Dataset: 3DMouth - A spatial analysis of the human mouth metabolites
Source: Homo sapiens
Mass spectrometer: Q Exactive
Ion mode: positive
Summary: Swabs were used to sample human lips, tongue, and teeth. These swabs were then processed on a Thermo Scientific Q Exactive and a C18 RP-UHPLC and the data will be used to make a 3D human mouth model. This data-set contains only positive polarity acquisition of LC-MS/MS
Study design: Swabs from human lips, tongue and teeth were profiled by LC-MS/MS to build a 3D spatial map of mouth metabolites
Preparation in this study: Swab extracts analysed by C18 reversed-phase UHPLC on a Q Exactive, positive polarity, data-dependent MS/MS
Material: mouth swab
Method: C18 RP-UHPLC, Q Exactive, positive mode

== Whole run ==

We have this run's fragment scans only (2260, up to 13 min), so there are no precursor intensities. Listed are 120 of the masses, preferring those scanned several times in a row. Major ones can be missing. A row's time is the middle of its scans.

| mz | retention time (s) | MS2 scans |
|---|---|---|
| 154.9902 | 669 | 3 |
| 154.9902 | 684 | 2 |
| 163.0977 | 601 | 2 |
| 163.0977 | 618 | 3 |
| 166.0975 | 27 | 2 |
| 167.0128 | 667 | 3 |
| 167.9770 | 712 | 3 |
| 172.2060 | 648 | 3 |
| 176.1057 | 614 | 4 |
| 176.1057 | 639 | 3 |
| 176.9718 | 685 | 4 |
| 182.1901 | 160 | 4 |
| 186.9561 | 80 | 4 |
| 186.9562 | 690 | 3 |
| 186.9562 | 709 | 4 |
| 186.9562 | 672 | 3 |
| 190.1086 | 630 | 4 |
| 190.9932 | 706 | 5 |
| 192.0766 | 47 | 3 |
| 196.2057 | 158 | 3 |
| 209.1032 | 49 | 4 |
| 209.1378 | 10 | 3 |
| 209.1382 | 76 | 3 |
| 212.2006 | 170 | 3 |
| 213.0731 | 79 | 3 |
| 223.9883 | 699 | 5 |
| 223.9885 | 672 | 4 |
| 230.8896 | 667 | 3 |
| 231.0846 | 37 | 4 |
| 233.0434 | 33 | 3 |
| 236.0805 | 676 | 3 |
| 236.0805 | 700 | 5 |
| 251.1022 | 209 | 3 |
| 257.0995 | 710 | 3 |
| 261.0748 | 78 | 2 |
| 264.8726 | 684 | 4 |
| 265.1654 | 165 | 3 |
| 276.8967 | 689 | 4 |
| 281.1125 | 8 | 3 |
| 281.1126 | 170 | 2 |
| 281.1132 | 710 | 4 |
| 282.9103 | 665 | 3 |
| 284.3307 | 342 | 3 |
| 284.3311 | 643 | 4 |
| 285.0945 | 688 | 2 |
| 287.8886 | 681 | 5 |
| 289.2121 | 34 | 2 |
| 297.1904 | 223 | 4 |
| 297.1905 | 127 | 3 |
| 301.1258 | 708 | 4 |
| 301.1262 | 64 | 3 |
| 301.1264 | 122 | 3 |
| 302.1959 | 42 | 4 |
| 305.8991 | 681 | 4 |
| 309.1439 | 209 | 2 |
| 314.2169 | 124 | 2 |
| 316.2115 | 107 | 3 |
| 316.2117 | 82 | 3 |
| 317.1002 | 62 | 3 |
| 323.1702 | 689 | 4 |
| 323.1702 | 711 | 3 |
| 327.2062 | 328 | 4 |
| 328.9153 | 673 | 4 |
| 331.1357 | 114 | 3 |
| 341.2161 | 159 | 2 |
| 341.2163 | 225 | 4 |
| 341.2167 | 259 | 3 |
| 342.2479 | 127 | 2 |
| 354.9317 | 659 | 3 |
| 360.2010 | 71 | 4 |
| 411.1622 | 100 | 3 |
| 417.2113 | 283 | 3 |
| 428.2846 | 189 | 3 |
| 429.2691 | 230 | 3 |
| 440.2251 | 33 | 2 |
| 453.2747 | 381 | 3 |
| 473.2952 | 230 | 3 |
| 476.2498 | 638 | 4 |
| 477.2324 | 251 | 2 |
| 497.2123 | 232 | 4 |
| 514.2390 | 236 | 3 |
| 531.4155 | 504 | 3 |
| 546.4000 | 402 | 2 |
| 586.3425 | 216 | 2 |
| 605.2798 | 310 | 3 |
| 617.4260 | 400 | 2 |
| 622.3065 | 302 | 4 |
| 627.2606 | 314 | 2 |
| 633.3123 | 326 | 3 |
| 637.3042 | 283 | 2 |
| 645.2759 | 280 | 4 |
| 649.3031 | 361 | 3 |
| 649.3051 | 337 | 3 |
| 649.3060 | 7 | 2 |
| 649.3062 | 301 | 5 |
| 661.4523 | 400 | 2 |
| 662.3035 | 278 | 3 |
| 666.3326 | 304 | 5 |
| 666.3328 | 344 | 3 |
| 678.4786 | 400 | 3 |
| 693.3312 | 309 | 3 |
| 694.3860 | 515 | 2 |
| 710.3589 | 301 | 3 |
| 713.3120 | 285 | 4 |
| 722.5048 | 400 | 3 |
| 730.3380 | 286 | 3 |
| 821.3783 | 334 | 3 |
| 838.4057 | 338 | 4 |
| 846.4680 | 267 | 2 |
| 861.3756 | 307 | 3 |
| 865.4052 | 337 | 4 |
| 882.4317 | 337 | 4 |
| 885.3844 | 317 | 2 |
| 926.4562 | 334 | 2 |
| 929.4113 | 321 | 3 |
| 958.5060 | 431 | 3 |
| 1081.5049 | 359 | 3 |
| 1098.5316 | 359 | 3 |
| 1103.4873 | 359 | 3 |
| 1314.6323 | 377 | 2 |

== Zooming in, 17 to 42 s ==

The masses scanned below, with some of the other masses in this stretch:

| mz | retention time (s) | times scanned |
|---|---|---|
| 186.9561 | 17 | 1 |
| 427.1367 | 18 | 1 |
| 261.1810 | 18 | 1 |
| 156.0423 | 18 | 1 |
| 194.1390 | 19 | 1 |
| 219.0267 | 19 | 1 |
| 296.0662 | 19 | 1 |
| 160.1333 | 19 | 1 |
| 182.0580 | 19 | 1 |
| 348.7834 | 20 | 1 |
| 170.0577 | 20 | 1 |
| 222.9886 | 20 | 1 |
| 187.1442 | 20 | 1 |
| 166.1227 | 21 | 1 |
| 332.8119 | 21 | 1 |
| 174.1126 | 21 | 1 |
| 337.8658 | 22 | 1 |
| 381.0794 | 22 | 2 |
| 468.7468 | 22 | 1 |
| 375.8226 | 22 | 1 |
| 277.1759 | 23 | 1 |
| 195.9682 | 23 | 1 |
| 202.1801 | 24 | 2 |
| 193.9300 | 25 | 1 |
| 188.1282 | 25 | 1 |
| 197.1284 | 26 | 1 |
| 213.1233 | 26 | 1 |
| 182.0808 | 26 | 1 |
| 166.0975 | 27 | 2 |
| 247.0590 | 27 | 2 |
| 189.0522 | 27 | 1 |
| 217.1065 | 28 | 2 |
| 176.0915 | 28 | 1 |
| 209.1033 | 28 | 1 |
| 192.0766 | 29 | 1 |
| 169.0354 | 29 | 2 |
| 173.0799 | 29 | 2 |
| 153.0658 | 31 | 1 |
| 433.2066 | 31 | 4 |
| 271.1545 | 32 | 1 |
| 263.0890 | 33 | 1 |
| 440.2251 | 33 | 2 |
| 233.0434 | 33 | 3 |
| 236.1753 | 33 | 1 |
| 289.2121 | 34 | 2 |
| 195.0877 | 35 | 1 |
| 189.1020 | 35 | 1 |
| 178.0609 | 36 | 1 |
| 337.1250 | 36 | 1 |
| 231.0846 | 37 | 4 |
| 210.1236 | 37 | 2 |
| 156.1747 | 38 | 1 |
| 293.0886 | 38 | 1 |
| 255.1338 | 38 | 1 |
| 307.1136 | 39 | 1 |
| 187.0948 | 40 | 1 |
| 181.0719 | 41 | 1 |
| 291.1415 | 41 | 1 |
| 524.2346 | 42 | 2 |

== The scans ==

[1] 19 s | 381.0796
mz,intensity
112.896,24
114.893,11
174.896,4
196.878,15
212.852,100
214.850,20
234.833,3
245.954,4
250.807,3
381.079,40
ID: Reads as inorganic or metal-containing ion.

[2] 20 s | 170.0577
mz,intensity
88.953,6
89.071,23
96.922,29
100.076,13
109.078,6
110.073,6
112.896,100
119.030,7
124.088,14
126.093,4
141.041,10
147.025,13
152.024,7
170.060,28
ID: Ion formula probably C9H9NNaO+. Another ion of the same compound would help confirm this. Some main peaks are unassigned, so the spectrum may be mixed.

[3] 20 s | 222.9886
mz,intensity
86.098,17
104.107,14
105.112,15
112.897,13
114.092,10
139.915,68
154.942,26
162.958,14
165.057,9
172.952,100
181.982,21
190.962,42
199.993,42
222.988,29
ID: Reads as inorganic or metal-containing ion.

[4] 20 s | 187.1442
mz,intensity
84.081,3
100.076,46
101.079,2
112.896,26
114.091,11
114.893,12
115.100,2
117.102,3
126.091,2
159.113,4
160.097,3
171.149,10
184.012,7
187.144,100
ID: Ion formula probably C9H19N2O2+.
Peak formulas, by exact mass: 187.144: C9H19N2O2+ precursor; 159.113: C7H15N2O2+ (C2H4 lost); 126.091: C7H12NO+ (C2H7NO lost); 117.102: C5H13N2O+ (C4H6O lost); 114.091: C6H12NO+ (C3H7NO lost); 100.076: C5H10NO+ (C4H9NO lost); 84.081: C5H10N+

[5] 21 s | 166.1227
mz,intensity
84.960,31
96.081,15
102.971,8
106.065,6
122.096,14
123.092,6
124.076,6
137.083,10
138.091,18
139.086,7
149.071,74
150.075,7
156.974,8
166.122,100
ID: Ion formula C10H16NO+; adduct and structure open.

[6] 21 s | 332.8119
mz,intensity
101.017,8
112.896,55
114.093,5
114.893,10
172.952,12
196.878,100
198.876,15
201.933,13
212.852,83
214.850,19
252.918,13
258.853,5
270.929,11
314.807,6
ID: Reads as inorganic or metal-containing ion.

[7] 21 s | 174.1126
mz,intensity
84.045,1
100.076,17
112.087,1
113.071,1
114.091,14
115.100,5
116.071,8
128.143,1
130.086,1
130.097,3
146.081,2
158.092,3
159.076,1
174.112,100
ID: Ion C8H16NO3+, likely [M+H]+ of C8H15NO3; structure open.
Peak formulas, by exact mass: 174.112: C8H16NO3+ precursor; 146.081: C6H12NO3+ (C2H4 lost); 130.086: C6H12NO2+ (C2H4O lost); 116.071: C5H10NO2+ (C3H6O lost); 114.091: C6H12NO+ (C2H4O2 lost); 100.076: C5H10NO+ (C3H6O2 lost); 84.045: C4H6NO+ (C4H10O2 lost)
Structure candidates for C8H15NO3 [M+H]+, most likely first: CC(=O)CC(C)NC(C)C(=O)O: 13%; not listed: 87%

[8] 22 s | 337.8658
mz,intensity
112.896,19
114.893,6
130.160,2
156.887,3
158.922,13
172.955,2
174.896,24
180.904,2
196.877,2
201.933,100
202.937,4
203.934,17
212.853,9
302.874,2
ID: Reads as inorganic or metal-containing ion.

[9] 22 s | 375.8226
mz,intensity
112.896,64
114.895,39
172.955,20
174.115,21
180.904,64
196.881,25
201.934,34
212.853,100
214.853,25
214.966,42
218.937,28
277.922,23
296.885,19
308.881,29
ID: Not annotated.

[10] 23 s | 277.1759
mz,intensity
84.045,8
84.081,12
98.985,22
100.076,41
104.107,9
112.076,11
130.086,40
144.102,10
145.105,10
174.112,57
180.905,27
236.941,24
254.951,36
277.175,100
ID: Ion formula probably C12H25N2O5+. Another ion of the same compound would help confirm this.
Peak formulas, by exact mass: 277.175: C12H25N2O5+ precursor; 174.112: C8H16NO3+; 144.102: C7H14NO2+; 130.086: C6H12NO2+; 112.076: C6H10NO+; 104.107: C5H14NO+; 100.076: C5H10NO+; 84.081: C5H10N+; 84.045: C4H6NO+

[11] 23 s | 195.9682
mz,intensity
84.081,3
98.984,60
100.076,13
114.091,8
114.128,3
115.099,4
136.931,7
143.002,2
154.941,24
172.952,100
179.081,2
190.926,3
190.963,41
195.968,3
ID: Reads as inorganic or metal-containing ion.

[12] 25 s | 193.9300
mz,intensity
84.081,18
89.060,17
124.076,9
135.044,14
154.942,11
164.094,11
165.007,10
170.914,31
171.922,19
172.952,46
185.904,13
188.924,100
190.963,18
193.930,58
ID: Reads as iron adduct ion (FeC3H5NO3Cl+).

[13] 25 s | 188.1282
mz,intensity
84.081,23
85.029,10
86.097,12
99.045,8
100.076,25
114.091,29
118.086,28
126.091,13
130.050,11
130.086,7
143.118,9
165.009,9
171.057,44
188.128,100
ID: Ion C9H18NO3+, likely [M+H]+ of C9H17NO3; structure open. This scan alone may not settle the call.
Peak formulas, by exact mass: 188.128: C9H18NO3+ precursor; 130.086: C6H12NO2+ (C3H6O lost); 130.050: C5H8NO3+ (C4H10 lost); 126.091: C7H12NO+ (C2H6O2 lost); 118.086: C5H12NO2+ (C4H6O lost); 114.091: C6H12NO+ (C3H6O2 lost); 100.076: C5H10NO+ (C4H8O2 lost); 99.045: C5H7O2+ (C4H11NO lost); 86.097: C5H12N+; 85.029: C4H5O2+; 84.081: C5H10N+

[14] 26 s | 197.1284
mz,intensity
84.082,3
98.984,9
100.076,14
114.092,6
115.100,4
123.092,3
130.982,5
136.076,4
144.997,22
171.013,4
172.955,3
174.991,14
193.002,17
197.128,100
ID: Ion formula C10H17N2O2+; adduct and structure open. This scan alone may not settle the call.

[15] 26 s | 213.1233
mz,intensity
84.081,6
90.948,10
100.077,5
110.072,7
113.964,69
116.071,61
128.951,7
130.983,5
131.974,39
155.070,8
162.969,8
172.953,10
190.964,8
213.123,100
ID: Ion formula C10H17N2O3+; adduct and structure open.

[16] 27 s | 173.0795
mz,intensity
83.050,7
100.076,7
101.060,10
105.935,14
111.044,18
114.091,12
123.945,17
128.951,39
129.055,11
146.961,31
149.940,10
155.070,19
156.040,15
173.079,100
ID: Unassigned.

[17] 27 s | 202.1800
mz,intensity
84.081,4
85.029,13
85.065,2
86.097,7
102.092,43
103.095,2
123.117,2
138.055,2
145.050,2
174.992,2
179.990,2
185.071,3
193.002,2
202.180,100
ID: [M+H]+ of C11H23NO2, probably 4-Hydroxy-1-(2-hydroxyethyl)-2,2,6,6-tetramethylpiperidine, CC1(C)CC(O)CC(C)(C)N1CCO.
Peak formulas, by exact mass: 202.180: C11H24NO2+ precursor; 123.117: C9H15+; 102.092: C5H12NO+; 86.097: C5H12N+; 85.065: C5H9O+; 85.029: C4H5O2+; 84.081: C5H10N+ tetrahydropyridinium (piperidine type)
Structure candidates for C11H23NO2 [M+H]+, most likely first: 4-Hydroxy-1-(2-hydroxyethyl)-2,2,6,6-tetramethylpiperidine, CC1(C)CC(O)CC(C)(C)N1CCO: 73%; 1-hydroxy-2,2,6-trimethyl-6-propylpiperidin-4-ol, CCCC1(C)CC(O)CC(C)(C)N1O: 3%; not listed: 24%

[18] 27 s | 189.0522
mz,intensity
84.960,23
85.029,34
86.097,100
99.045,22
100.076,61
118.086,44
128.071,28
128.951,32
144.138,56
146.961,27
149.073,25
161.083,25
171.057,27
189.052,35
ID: Fragments with one fitting formula: 85.029 C4H5O2+.

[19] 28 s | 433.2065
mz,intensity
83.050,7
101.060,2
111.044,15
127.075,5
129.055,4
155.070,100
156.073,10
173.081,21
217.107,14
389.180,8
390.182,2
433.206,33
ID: [M+H]+ of C20H32O10; best candidate, uncertain: 1,4,7,14,17,20-hexaoxacyclohexacosane-8,13,21,26-tetrone, O=C1CCCCC(=O)OCCOCCOC(=O)CCCCC(=O)OCCOCCO1.
Peak formulas, by exact mass: 433.206: C20H33O10+ precursor; 389.180: C18H29O9+ (C2H4O lost); 217.107: C10H17O5+; 173.081: C8H13O4+; 129.055: C6H9O3+; 127.075: C7H11O2+; 111.044: C6H7O2+; 83.050: C5H7O+
Structure candidates for C20H32O10 [M+H]+, most likely first: 1,4,7,14,17,20-hexaoxacyclohexacosane-8,13,21,26-tetrone, O=C1CCCCC(=O)OCCOCCOC(=O)CCCCC(=O)OCCOCCO1: 67%; not listed: 33%

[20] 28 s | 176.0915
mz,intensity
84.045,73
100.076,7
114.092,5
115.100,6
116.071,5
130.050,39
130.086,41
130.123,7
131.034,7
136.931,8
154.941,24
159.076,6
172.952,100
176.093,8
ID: Ion formula C7H14NO4+; adduct and structure open.
Peak formulas, by exact mass: 176.093: C7H14NO4+ precursor; 131.034: C5H7O4+ (C2H7N lost); 130.086: C6H12NO2+ (CH2O2 lost); 130.050: C5H8NO3+ (C2H6O lost); 116.071: C5H10NO2+ (C2H4O2 lost); 114.092: C6H12NO+ (CH2O3 lost); 100.076: C5H10NO+ (C2H4O3 lost); 84.045: C4H6NO+ (C3H8O3 lost)

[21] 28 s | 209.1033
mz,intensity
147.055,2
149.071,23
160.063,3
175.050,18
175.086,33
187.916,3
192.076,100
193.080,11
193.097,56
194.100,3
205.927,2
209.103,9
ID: Ion C9H13N4O2+, likely [M+H]+ of C9H12N4O2; structure open.
Peak formulas, by exact mass: 209.103: C9H13N4O2+ precursor; 192.076: C9H10N3O2+ (NH3 lost); 149.071: C8H9N2O+ (CH4N2O lost)
Structure candidates for C9H12N4O2 [M+H]+, most likely first: [3-(carbamoylamino)-4-methylphenyl]urea, Cc1ccc(NC(N)=O)cc1NC(N)=O: 41%; [3-(carbamoylamino)-2-methylphenyl]urea, Cc1c(NC(N)=O)cccc1NC(N)=O: 3%; not listed: 56%

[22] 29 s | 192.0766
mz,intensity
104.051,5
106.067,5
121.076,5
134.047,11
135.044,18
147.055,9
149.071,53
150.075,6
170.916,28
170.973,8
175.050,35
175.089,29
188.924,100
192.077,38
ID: Elutes with scan 21, and together they fit one molecule, C9H12N4O2, as [M+H]+ there and [M+H-NH3]+ here. That would make the ion C9H10N3O2+.

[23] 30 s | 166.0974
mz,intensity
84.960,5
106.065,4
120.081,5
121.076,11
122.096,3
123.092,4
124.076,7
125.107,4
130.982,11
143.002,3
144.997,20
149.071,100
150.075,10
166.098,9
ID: Ion C8H12N3O+, likely [M+H]+ of C8H11N3O; structure open.
Peak formulas, by exact mass: 166.098: C8H12N3O+ precursor; 149.071: C8H9N2O+ (NH3 lost); 124.076: C7H10NO+ (CH2N2 lost); 121.076: C7H9N2+ (CH3NO lost)
Structure candidates for C8H11N3O [M+H]+, most likely first: (3-amino-4-methylphenyl)urea, Cc1ccc(NC(N)=O)cc1N: 25%; (5-amino-2-methylphenyl)urea, Cc1ccc(N)cc1NC(N)=O: 11%; (3-amino-2-methylphenyl)urea, Cc1c(N)cccc1NC(N)=O: 3%; not listed: 61%

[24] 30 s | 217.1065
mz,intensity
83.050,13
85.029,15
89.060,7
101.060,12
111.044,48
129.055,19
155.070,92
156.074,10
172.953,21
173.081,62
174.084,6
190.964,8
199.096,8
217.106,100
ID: Candidate ion formulas, none certain: C10H17O5+, score 0.79. The first would be C10H16O5 as [M+H]+. Under C10H17O5+: assigned product ions: 199.096 C10H15O4+, 173.081 C8H13O4+, 129.055 C6H9O3+, 111.044 C6H7O2+, 101.060 C5H9O2+, 89.060 C4H9O2+, 85.029 C4H5O2+, 83.050 C5H7O+.

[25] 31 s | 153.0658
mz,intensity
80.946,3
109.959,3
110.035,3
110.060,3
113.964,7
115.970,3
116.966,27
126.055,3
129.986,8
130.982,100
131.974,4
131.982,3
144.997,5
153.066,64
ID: Ion C7H9N2O2+, likely [M+H]+ of C7H8N2O2; structure open. Some main peaks are unassigned, so the spectrum may be mixed.

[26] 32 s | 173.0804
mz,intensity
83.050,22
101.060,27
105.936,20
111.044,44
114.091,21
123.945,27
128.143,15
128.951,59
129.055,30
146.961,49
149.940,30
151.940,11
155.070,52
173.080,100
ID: Ion formula C8H13O4+; adduct and structure open. May be an in-source fragment.

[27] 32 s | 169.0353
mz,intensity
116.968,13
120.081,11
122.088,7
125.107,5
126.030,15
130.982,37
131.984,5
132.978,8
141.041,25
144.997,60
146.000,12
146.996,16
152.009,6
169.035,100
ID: Ion formula C5H5N4O3+; adduct and structure open.

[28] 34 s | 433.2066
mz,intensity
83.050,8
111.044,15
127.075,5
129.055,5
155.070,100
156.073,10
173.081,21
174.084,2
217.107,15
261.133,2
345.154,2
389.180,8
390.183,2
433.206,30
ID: [M+H]+ of C20H32O10; best candidate, uncertain: 1,4,7,14,17,20-hexaoxacyclohexacosane-8,13,21,26-tetrone, O=C1CCCCC(=O)OCCOCCOC(=O)CCCCC(=O)OCCOCCO1.
Peak formulas, by exact mass: 433.206: C20H33O10+ precursor; 389.180: C18H29O9+ (C2H4O lost); 217.107: C10H17O5+; 173.081: C8H13O4+; 129.055: C6H9O3+; 127.075: C7H11O2+; 111.044: C6H7O2+; 83.050: C5H7O+
Structure candidates for C20H32O10 [M+H]+, most likely first: 1,4,7,14,17,20-hexaoxacyclohexacosane-8,13,21,26-tetrone, O=C1CCCCC(=O)OCCOCCOC(=O)CCCCC(=O)OCCOCCO1: 67%; not listed: 33%

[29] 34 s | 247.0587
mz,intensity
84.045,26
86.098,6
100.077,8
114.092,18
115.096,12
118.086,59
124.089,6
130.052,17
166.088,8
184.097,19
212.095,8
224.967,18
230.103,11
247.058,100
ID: Comes out with scan 21, and together they fit one molecule, C9H12N4O2, as [M+H]+ there and [M+K]+ here. Going by this scan only: Fragments with one fitting formula: 118.086 C5H12NO2+, 100.077 C5H10NO+, 86.098 C5H12N+, 84.045 C4H6NO+. Possible markers: 84.045 (glutamate or glutamine fragment).

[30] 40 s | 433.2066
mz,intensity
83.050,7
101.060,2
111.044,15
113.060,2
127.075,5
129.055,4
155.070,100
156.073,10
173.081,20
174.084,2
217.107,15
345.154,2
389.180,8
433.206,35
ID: [M+H]+ of C20H32O10; best candidate, uncertain: 1,4,7,14,17,20-hexaoxacyclohexacosane-8,13,21,26-tetrone, O=C1CCCCC(=O)OCCOCCOC(=O)CCCCC(=O)OCCOCCO1. Class: Carboxylic acids and derivatives.
Peak formulas, by exact mass: 433.206: C20H33O10+ precursor; 389.180: C18H29O9+ (C2H4O lost); 217.107: C10H17O5+; 173.081: C8H13O4+; 129.055: C6H9O3+; 127.075: C7H11O2+; 111.044: C6H7O2+; 83.050: C5H7O+
Structure candidates for C20H32O10 [M+H]+, most likely first: 1,4,7,14,17,20-hexaoxacyclohexacosane-8,13,21,26-tetrone, O=C1CCCCC(=O)OCCOCCOC(=O)CCCCC(=O)OCCOCCO1: 67%; not listed: 33%

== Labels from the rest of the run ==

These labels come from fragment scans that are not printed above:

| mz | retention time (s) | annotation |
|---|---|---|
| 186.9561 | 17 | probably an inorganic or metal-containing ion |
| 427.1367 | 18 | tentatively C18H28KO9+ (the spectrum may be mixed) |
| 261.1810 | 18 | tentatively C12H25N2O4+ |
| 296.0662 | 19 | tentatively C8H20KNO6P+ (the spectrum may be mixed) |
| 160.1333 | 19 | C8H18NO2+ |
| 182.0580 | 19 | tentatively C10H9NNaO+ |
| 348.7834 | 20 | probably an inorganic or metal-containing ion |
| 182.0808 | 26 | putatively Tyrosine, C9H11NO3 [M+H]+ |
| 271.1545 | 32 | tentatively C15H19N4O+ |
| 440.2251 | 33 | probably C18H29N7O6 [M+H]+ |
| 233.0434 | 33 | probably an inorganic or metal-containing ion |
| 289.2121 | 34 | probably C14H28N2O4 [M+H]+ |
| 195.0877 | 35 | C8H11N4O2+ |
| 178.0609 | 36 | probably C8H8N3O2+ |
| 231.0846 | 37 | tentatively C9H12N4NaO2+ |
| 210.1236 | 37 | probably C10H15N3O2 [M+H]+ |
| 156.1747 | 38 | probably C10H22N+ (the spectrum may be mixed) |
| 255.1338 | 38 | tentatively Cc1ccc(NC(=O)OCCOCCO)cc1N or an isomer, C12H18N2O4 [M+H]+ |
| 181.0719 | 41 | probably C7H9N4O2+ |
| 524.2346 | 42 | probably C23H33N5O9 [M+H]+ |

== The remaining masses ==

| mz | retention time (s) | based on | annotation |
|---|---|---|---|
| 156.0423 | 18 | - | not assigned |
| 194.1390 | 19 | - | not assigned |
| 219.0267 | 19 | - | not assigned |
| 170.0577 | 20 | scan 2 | tentatively C9H9NNaO+ (the spectrum may be mixed) |
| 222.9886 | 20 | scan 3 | probably an inorganic or metal-containing ion |
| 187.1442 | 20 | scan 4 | tentatively C9H19N2O2+ |
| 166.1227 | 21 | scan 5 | probably C10H16NO+ |
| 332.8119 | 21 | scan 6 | probably an inorganic or metal-containing ion |
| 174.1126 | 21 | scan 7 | probably C8H15NO3 [M+H]+ |
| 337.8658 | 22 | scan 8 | probably an inorganic or metal-containing ion |
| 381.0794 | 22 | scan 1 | probably an inorganic or metal-containing ion |
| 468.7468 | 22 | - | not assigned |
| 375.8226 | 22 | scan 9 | not assigned |
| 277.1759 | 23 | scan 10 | tentatively C12H25N2O5+ |
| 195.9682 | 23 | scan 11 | probably an inorganic or metal-containing ion |
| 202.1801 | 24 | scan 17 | likely 4-Hydroxy-1-(2-hydroxyethyl)-2,2,6,6-tetramethylpiperidine, C11H23NO2 [M+H]+, usually a lab contaminant |
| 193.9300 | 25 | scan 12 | probably an iron adduct ion |
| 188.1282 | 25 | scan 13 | probably C9H17NO3 [M+H]+ |
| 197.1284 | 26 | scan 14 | probably C10H17N2O2+ |
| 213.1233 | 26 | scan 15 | probably C10H17N2O3+ |
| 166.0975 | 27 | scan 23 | probably C8H11N3O [M+H]+ |
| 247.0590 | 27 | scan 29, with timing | probably [M+K]+ of the molecule that gives 209.1033 (C9H12N4O2) |
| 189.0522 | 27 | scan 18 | not assigned |
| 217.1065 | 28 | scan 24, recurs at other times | not assigned (perhaps background, or a peak's tail) |
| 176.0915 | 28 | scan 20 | C7H14NO4+ |
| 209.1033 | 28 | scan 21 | probably C9H12N4O2 [M+H]+ |
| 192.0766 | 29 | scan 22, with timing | probably [M+H-NH3]+ of the molecule that gives 209.1033 (C9H12N4O2) |
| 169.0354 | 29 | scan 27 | probably C5H5N4O3+ |
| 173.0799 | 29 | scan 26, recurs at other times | probably C8H13O4+ (perhaps background, or a peak's tail) |
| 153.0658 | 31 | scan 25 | probably C7H8N2O2 [M+H]+ (the spectrum may be mixed) |
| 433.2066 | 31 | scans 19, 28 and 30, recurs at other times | tentatively 1,4,7,14,17,20-hexaoxacyclohexacosane-8,13,21,26-tetrone, C20H32O10 [M+H]+, usually a lab contaminant (perhaps background, or a peak's tail) |
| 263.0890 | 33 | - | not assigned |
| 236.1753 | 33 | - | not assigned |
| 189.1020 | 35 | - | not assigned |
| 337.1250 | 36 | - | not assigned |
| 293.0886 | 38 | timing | probably [M+K]+ of the molecule that gives 255.1338 (tentatively Cc1ccc(NC(=O)OCCOCCO)cc1N or an isomer) |
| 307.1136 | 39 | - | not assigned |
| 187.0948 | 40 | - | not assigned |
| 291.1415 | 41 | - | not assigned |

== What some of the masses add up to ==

- At 28 s, 3 masses probably come from one molecule, C9H12N4O2: 209.1033 [M+H]+, 247.0590 [M+K]+ and 192.0766 [M+H-NH3]+.
- At 38 s, 2 masses probably come from one molecule, tentatively Cc1ccc(NC(=O)OCCOCCO)cc1N or an isomer (C12H18N2O4): 255.1338 [M+H]+ and 293.0886 [M+K]+.